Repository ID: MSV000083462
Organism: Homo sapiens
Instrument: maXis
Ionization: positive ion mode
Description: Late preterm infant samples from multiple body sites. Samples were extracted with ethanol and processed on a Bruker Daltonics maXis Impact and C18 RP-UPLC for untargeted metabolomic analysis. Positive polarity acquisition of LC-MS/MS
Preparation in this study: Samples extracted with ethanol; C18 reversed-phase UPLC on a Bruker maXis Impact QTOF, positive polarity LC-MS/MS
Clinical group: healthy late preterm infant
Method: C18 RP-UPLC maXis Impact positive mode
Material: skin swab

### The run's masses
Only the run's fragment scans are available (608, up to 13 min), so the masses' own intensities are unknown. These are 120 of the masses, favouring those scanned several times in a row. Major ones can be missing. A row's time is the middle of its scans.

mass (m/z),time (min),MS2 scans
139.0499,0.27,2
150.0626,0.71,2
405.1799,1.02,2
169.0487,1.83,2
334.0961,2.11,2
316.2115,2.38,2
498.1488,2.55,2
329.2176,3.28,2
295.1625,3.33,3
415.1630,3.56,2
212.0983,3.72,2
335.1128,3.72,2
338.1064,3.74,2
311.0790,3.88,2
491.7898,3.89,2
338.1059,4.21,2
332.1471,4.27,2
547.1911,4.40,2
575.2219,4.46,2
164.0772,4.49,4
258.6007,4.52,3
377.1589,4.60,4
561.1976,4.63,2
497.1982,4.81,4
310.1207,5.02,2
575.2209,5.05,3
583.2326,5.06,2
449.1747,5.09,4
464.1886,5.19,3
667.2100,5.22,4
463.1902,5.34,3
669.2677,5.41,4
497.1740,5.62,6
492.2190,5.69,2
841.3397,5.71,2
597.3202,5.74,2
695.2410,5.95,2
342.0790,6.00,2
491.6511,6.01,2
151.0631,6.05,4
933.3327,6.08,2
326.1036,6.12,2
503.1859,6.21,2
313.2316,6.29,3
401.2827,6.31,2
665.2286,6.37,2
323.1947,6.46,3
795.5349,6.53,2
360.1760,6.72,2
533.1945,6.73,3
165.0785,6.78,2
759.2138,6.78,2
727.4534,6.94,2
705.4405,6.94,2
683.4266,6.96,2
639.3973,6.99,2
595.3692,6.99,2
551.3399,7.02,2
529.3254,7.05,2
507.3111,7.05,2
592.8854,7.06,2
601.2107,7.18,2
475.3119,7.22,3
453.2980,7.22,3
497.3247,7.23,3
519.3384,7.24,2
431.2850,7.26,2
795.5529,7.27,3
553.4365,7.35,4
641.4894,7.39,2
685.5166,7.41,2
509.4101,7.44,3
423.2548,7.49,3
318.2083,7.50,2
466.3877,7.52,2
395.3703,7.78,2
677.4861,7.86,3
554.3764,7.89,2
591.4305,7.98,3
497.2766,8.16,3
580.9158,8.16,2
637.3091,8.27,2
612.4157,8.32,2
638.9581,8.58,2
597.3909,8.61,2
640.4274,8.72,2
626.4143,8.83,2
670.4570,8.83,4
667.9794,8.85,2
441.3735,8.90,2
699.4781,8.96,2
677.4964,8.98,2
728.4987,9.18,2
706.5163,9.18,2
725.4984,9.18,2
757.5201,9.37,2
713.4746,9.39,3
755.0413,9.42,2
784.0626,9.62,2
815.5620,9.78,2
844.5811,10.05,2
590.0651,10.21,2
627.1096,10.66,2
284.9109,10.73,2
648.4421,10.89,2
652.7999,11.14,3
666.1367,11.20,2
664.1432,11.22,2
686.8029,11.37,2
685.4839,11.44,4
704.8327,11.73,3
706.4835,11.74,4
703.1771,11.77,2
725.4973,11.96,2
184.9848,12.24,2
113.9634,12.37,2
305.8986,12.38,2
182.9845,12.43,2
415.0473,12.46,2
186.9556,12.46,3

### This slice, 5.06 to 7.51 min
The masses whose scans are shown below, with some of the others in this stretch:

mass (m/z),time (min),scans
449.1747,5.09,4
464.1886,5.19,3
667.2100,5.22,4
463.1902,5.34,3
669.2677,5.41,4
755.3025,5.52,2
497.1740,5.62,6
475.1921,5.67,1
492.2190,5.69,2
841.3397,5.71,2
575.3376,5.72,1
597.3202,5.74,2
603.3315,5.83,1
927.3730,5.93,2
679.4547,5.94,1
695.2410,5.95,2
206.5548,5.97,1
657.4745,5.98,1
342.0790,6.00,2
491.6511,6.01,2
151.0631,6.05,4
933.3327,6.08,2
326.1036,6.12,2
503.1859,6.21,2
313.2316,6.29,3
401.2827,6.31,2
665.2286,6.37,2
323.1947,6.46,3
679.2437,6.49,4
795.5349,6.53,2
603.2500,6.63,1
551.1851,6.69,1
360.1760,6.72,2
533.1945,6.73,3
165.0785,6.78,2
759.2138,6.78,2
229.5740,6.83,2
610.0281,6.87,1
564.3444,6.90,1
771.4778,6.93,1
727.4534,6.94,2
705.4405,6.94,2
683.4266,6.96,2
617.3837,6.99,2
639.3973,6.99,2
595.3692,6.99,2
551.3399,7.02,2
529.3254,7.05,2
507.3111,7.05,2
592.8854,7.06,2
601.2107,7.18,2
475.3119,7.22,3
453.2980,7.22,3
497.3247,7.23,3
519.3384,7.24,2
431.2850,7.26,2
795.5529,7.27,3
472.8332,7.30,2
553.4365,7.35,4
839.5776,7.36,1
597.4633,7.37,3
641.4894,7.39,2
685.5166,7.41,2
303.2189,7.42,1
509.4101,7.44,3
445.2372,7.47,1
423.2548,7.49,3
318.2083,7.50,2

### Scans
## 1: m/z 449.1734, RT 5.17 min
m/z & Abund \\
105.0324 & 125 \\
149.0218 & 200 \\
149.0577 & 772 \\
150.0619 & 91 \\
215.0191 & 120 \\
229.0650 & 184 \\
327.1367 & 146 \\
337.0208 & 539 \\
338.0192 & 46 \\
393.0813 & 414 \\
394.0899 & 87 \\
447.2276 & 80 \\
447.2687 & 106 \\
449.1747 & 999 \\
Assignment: Ion formula probably C21H30NaO9+. A better scan would help confirm this.

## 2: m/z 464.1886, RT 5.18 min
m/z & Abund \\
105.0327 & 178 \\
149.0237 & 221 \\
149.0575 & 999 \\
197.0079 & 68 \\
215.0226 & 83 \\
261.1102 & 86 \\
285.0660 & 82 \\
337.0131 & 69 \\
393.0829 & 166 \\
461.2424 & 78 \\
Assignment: Ion C23H30NO9+, likely [M+NH4]+ of C23H26O9; structure open. Some main peaks are unassigned, so the spectrum may be mixed.

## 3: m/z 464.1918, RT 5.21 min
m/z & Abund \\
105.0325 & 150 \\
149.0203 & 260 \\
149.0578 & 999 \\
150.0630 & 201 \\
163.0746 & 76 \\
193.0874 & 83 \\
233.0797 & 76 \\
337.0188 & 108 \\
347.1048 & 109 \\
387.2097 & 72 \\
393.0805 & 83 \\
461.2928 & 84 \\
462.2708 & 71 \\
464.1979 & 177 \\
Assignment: Ion formula C23H30NO9+; adduct and structure open. A better scan would help confirm this. Some main peaks are unassigned, so the spectrum may be mixed.

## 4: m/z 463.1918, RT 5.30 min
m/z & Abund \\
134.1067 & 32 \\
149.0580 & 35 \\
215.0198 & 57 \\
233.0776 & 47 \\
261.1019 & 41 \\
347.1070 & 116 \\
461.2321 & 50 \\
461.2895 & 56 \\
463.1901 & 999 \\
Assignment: Ion C22H32NaO9+, likely [M+Na]+ of C22H32O9; structure open. A better scan would help confirm this. Confidence 0.80.
Assigned peaks:
- 149.0580 C7H10NaO2+
- 215.0198 C8H7O7+
- 233.0776 C11H14NaO4+
- 347.1070 C16H20NaO7+ loss of C6H12O2
- 463.1901 precursor

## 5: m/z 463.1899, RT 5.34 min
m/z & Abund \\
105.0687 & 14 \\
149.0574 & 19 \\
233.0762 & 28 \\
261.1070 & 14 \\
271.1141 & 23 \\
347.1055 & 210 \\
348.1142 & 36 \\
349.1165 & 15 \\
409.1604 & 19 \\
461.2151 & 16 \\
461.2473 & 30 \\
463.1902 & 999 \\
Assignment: Ion formula probably C22H32NaO9+. A better scan would help confirm this.

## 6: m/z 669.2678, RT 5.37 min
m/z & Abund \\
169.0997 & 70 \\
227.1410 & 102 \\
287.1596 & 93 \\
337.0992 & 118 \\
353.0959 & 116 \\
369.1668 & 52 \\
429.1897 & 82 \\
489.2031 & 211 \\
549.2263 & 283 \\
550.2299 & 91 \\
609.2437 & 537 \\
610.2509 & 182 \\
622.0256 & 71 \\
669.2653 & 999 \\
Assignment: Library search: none. No confident formula. Losses from the precursor: C2H4O2 to 609.2437, C6H12O6 to 489.2031.

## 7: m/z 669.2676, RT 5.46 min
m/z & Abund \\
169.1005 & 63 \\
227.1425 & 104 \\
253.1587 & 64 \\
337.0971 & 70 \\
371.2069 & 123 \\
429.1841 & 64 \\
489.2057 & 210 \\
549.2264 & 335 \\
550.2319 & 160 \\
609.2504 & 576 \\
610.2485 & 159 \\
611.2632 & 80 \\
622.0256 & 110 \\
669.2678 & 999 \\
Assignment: Ion formula probably C30H46NaO15+. A better scan would help confirm this. Confidence 0.74.
Assigned peaks:
- 429.1841 C22H30NaO7+
- 489.2057 C24H34NaO9+ loss of C6H12O6
- 549.2264 C26H38NaO11+ loss of C4H8O4
- 609.2504 C28H42NaO13+ loss of C2H4O2
- 611.2632 C28H44NaO13+ loss of C2H2O2
- 669.2678 precursor

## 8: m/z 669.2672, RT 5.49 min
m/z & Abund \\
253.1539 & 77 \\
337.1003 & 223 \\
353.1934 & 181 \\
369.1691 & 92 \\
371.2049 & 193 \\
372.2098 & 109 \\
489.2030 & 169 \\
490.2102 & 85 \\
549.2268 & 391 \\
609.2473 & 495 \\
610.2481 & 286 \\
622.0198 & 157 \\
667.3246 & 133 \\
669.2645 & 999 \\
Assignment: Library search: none. No confident formula. Losses from the precursor: C2H4O2 to 609.2473, C6H12O6 to 489.2030.

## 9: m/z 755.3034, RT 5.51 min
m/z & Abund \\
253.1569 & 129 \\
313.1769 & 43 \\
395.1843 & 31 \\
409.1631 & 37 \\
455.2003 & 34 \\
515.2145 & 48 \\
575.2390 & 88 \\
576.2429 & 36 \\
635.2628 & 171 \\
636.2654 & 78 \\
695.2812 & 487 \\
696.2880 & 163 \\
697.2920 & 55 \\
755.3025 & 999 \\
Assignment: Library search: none. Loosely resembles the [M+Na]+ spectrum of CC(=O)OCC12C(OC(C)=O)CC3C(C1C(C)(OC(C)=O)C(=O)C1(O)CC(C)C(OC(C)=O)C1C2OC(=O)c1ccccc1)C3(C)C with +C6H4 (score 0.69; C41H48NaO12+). No confident formula. Losses from the precursor: C2H4O2 to 695.2812, C6H12O6 to 575.2390.

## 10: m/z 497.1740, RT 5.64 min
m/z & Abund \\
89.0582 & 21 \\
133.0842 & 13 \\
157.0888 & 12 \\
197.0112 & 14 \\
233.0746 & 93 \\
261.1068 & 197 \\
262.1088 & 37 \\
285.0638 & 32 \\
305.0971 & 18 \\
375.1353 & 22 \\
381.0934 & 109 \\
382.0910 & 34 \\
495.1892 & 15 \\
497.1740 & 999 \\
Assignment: Ion formula C25H30NaO9+; adduct and structure open. A better scan would help confirm this.

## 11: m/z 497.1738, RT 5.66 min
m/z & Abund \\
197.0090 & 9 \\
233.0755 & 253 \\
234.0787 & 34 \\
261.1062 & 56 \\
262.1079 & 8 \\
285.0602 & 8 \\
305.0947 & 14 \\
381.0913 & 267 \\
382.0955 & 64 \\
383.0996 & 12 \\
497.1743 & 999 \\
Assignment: Ion formula probably C25H30NaO9+. A better scan would help confirm this.

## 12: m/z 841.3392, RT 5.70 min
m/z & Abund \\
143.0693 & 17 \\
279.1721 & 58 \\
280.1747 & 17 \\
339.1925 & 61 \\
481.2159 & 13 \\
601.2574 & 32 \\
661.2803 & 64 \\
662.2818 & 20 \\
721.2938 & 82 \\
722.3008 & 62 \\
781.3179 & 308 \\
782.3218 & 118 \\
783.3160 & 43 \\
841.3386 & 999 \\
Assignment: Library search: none. No confident formula. Losses from the precursor: C2H4O2 to 781.3179, C6H12O6 to 661.2803.

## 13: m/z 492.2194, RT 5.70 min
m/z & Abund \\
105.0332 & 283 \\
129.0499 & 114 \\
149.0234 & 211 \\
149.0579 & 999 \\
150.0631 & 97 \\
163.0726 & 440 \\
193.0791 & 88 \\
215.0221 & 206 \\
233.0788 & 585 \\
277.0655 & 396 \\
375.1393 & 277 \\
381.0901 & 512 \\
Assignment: Ion formula probably C25H34NO9+. This ion alone may not settle the call. Some main peaks are unassigned, so the spectrum may be mixed.

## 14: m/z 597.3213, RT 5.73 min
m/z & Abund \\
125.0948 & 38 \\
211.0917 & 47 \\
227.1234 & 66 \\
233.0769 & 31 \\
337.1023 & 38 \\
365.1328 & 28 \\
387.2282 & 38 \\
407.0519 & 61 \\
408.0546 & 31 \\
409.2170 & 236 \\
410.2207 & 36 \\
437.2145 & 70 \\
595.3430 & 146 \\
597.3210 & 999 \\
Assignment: Ion formula probably C29H50NaO11+.
Assigned peaks:
- 227.1234 C10H20NaO4+
- 233.0769 C11H14NaO4+
- 409.2170 C20H34NaO7+ loss of C9H16O4
- 437.2145 C21H34NaO8+ loss of C8H16O3
- 597.3210 precursor

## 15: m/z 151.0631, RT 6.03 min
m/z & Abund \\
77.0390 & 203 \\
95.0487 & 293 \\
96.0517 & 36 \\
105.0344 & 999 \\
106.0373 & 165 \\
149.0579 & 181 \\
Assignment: Ion formula probably C6H7N4O+. A better scan would help confirm this. Some main peaks are unassigned, so the spectrum may be mixed.

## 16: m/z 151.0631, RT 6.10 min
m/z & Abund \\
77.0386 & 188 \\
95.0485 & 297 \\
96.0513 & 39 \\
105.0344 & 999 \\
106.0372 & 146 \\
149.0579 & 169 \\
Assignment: Ion formula C6H7N4O+; adduct and structure open. A better scan would help confirm this. Some main peaks are unassigned, so the spectrum may be mixed.

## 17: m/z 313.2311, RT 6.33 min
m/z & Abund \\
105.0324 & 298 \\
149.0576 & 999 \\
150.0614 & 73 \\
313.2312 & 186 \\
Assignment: Ion formula probably C18H31O4+. What was isolated is the M+2 isotope of that ion.

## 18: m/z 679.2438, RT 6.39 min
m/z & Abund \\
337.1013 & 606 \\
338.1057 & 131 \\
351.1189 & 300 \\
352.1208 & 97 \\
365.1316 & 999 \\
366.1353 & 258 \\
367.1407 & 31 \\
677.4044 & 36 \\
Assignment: Ion formula probably C38H40NaO10+. This ion alone may not settle the call. Confidence 0.62.

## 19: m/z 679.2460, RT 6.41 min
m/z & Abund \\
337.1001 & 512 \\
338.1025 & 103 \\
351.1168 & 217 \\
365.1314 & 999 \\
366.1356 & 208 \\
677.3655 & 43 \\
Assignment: Ion formula probably C38H40NaO10+. This ion alone may not settle the call. Confidence 0.55.

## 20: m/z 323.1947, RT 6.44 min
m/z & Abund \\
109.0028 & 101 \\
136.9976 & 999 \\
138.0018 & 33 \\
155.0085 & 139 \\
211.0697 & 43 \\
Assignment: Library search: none. Tentative formulas, best first: C17H27N2O4+, score 0.15.

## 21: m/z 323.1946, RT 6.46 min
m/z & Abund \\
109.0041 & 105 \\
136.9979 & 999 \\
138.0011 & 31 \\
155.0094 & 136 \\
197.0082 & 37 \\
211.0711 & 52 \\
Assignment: Ion formula probably C15H32O5P+. A better scan would help confirm this. Some main peaks are unassigned, so the spectrum may be mixed.

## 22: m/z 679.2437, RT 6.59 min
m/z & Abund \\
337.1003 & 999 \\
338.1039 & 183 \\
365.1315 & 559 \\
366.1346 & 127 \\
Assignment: Ion formula probably C38H40NaO10+. This ion alone may not settle the call. Confidence 0.54.

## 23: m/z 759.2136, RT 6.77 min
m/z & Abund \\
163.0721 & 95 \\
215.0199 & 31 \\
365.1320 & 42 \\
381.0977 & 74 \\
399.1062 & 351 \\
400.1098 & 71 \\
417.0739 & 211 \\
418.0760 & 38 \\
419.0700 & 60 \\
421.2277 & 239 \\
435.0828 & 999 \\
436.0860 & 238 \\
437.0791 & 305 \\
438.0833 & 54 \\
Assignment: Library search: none. Tentative formulas, best first: C34H40NaO18+, score 0.11.

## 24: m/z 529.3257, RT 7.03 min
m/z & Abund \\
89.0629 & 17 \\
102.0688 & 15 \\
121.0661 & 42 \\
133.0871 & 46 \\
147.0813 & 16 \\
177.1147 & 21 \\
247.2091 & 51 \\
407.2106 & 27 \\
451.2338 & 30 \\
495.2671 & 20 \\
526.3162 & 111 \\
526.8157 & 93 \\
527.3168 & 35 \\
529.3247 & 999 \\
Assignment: Ion formula probably C26H51NaO7P+. This ion alone may not settle the call.

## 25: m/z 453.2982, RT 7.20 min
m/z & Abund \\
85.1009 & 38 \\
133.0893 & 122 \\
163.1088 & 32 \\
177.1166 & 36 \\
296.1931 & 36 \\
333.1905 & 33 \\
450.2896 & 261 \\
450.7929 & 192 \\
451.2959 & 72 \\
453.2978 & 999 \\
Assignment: Ion formula probably C27H42NaO4+. This ion alone may not settle the call.

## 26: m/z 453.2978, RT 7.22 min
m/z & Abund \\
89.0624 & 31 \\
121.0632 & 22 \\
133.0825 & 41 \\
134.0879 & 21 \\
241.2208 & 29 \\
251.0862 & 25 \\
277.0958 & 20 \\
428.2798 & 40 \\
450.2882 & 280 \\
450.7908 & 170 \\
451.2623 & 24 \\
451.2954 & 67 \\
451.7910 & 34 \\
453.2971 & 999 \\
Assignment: Ion formula probably C27H42NaO4+. This ion alone may not settle the call.

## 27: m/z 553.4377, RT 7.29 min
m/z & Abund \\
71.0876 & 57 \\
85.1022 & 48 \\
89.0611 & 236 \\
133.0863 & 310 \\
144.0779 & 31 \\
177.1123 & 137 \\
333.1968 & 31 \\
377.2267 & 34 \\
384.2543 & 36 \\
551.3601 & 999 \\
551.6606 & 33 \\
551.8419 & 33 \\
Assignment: Ion formula probably C29H61O9+.

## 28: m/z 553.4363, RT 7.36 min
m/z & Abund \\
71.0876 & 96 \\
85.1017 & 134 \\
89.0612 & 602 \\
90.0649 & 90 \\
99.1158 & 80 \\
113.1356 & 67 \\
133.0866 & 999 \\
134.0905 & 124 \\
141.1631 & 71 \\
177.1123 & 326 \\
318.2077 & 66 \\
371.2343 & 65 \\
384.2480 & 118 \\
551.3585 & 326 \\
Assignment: Ion C29H61O9+, likely [M+H]+ of C29H60O9; structure open. A better scan would help confirm this. Confidence 0.88.
Candidates for C29H60O9 [M+H]+, with the chance of each:
- CCCCCCCCCCCCCOCCOCCOCCOCCOCCOCCOCCOCCO (19%)
- something else (81%)
Assigned peaks:
- 85.1017 C6H13+
- 89.0612 C4H9O2+
- 99.1158 C7H15+
- 133.0866 C6H13O3+
- 141.1631 C10H21+
- 177.1123 C8H17O4+

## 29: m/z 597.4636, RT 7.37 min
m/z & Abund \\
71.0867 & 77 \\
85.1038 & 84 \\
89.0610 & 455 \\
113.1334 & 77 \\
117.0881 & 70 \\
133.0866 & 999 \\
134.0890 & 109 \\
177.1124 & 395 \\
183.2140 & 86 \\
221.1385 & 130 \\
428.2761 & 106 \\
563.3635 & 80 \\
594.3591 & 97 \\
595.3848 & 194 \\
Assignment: Ion C31H65O10+, likely [M+H]+ of C31H64O10; structure open. A better scan would help confirm this. Confidence 0.74.
Candidates for C31H64O10 [M+H]+, with the chance of each:
- CCCCCCCCCCCCCOCCOCCOCCOCCOCCOCCOCCOCCOCCO (19%)
- CC(C)CCCCCCCCCCOCCOCCOCCOCCOCCOCCOCCOCCOCCO (3%)
- something else (78%)
Assigned peaks:
- 71.0867 C5H11+
- 89.0610 C4H9O2+
- 113.1334 C8H17+
- 133.0866 C6H13O3+
- 177.1124 C8H17O4+
- 221.1385 C10H21O5+

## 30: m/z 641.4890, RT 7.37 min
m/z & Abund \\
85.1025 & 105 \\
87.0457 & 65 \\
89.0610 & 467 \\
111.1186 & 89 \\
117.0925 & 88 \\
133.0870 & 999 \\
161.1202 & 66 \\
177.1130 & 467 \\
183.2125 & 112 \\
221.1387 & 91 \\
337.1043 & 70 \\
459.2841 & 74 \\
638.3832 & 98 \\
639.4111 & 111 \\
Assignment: Ion C33H69O11+, likely [M+H]+ of C33H68O11; structure open. Confidence 0.84. Likely class: Organooxygen compounds. A better scan would help confirm this.
Candidates for C33H68O11 [M+H]+, with the chance of each:
- C13-Alcohol-10-ethoxylate, CCCCCCCCCCCCCOCCOCCOCCOCCOCCOCCOCCOCCOCCOCCO (27%)
- something else (73%)
Assigned peaks:
- 85.1025 C6H13+
- 87.0457 C4H7O2+
- 89.0610 C4H9O2+
- 111.1186 C8H15+
- 117.0925 C6H13O2+
- 133.0870 C6H13O3+
- 177.1130 C8H17O4+
- 183.2125 C13H27+
- 221.1387 C10H21O5+
- 459.2841 C20H43O11+ loss of C13H26

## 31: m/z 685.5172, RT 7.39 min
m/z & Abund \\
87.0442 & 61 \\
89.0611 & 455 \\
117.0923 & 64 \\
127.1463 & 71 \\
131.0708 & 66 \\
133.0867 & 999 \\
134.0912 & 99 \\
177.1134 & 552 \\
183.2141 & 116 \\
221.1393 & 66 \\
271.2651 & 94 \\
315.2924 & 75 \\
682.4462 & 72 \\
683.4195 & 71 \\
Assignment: Ion C35H73O12+, likely [M+H]+ of C35H72O12; structure open. Confidence 0.89.
Candidates for C35H72O12 [M+H]+, with the chance of each:
- CCCCCCCCCCCCCOCCOCCOCCOCCOCCOCCOCCOCCOCCOCCOCCO (42%)
- CC(C)CCCCCCCCCCOCCOCCOCCOCCOCCOCCOCCOCCOCCOCCOCCO (5%)
- something else (53%)
Assigned peaks:
- 87.0442 C4H7O2+
- 89.0611 C4H9O2+
- 117.0923 C6H13O2+
- 131.0708 C6H11O3+
- 133.0867 C6H13O3+
- 177.1134 C8H17O4+
- 221.1393 C10H21O5+
- 271.2651 C17H35O2+
- 315.2924 C19H39O3+

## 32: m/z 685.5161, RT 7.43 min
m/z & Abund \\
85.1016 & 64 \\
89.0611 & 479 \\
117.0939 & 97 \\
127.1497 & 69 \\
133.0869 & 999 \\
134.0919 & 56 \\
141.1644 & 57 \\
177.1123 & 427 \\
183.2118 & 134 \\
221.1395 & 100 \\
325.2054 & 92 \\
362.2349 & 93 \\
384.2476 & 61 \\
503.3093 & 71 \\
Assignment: Ion C35H73O12+, likely [M+H]+ of C35H72O12; structure open. Confidence 0.88.
Candidates for C35H72O12 [M+H]+, with the chance of each:
- CCCCCCCCCCCCCOCCOCCOCCOCCOCCOCCOCCOCCOCCOCCOCCO (42%)
- CC(C)CCCCCCCCCCOCCOCCOCCOCCOCCOCCOCCOCCOCCOCCOCCO (5%)
- something else (53%)
Assigned peaks:
- 85.1016 C6H13+
- 89.0611 C4H9O2+
- 127.1497 C9H19+
- 133.0869 C6H13O3+
- 141.1644 C10H21+
- 177.1123 C8H17O4+
- 183.2118 C13H27+
- 221.1395 C10H21O5+
- 325.2054 C18H29O5+
- 503.3093 C22H47O12+ loss of C13H26

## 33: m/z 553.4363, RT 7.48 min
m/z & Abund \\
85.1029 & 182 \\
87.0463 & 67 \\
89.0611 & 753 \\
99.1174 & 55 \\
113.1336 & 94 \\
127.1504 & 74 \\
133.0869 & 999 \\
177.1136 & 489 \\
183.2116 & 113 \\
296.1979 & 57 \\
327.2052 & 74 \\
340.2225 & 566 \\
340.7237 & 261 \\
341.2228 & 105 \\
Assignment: Ion C29H61O9+, likely [M+H]+ of C29H60O9; structure open. A better scan would help confirm this. Confidence 0.88.
Candidates for C29H60O9 [M+H]+, with the chance of each:
- CCCCCCCCCCCCCOCCOCCOCCOCCOCCOCCOCCOCCO (19%)
- something else (81%)
Assigned peaks:
- 85.1029 C6H13+
- 89.0611 C4H9O2+
- 99.1174 C7H15+
- 113.1336 C8H17+
- 133.0869 C6H13O3+
- 177.1136 C8H17O4+
- 183.2116 C13H27+
- 327.2052 C14H31O8+

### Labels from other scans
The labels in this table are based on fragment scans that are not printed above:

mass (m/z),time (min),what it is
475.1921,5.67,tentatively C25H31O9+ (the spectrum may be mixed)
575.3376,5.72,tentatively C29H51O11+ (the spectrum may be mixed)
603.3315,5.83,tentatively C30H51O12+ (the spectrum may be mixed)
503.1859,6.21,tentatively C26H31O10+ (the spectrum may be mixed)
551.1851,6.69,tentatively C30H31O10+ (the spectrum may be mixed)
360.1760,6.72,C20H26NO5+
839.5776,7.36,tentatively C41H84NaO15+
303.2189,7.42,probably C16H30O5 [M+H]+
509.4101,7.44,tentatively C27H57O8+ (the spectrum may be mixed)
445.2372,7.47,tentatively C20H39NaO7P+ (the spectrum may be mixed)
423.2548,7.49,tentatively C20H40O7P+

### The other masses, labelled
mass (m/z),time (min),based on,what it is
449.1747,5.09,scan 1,tentatively C21H30NaO9+
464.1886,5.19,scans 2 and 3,probably C23H26O9 [M+NH4]+ (the spectrum may be mixed)
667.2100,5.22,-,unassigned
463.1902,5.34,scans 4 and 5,probably C22H32O9 [M+Na]+
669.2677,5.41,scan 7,tentatively C30H46NaO15+
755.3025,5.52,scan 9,unassigned
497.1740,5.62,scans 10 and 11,probably C25H30NaO9+
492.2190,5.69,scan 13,tentatively C25H34NO9+ (the spectrum may be mixed)
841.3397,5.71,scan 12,unassigned
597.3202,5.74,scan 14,tentatively C29H50NaO11+
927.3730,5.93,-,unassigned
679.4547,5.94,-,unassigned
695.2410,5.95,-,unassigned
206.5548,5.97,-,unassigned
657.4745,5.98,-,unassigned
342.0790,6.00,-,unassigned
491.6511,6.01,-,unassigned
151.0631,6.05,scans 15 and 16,tentatively C6H7N4O+ (the spectrum may be mixed)
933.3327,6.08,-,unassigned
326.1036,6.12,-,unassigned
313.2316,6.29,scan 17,perhaps an isotope peak of C18H31O4+
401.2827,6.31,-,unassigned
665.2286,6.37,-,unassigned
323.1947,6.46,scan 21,tentatively C15H32O5P+ (the spectrum may be mixed)
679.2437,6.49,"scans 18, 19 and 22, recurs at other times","tentatively C38H40NaO10+ (perhaps background, or a peak's tail)"
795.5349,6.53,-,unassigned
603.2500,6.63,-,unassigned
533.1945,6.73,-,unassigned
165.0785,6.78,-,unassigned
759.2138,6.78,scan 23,unassigned
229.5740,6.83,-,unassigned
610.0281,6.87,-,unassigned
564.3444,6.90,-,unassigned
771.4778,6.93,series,"likely a PEG-type polymer or detergent, one of a series 44.026 Da apart in neutral mass"
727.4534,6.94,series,"likely a PEG-type polymer or detergent, one of a series 44.026 Da apart in neutral mass"
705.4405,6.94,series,"likely a PEG-type polymer or detergent, one of a series 44.026 Da apart in neutral mass"
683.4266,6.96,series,"likely a PEG-type polymer or detergent, one of a series 44.026 Da apart in neutral mass"
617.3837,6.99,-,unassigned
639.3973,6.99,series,"likely a PEG-type polymer or detergent, one of a series 44.026 Da apart in neutral mass"
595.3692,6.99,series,"likely a PEG-type polymer or detergent, one of a series 44.026 Da apart in neutral mass"
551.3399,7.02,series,"likely a PEG-type polymer or detergent, one of a series 44.026 Da apart in neutral mass"
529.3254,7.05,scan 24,tentatively C26H51NaO7P+
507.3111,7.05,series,"likely a PEG-type polymer or detergent, one of a series 44.026 Da apart in neutral mass"
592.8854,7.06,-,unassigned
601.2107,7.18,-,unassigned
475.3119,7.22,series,"likely a PEG-type polymer or detergent, one of a series 44.026 Da apart in neutral mass"
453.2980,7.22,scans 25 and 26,"tentatively C27H42NaO4+, in a PEG-type series, so probably a contaminant"
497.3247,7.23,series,"likely a PEG-type polymer or detergent, one of a series 44.026 Da apart in neutral mass"
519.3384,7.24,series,"likely a PEG-type polymer or detergent, one of a series 44.026 Da apart in neutral mass"
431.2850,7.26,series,"likely a PEG-type polymer or detergent, one of a series 44.026 Da apart in neutral mass"
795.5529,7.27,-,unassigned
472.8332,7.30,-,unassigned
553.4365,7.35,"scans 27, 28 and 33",probably C29H60O9 [M+H]+
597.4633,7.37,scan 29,probably C31H64O10 [M+H]+
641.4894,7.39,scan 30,probably C33H68O11 [M+H]+
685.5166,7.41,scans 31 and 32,probably C35H72O12 [M+H]+
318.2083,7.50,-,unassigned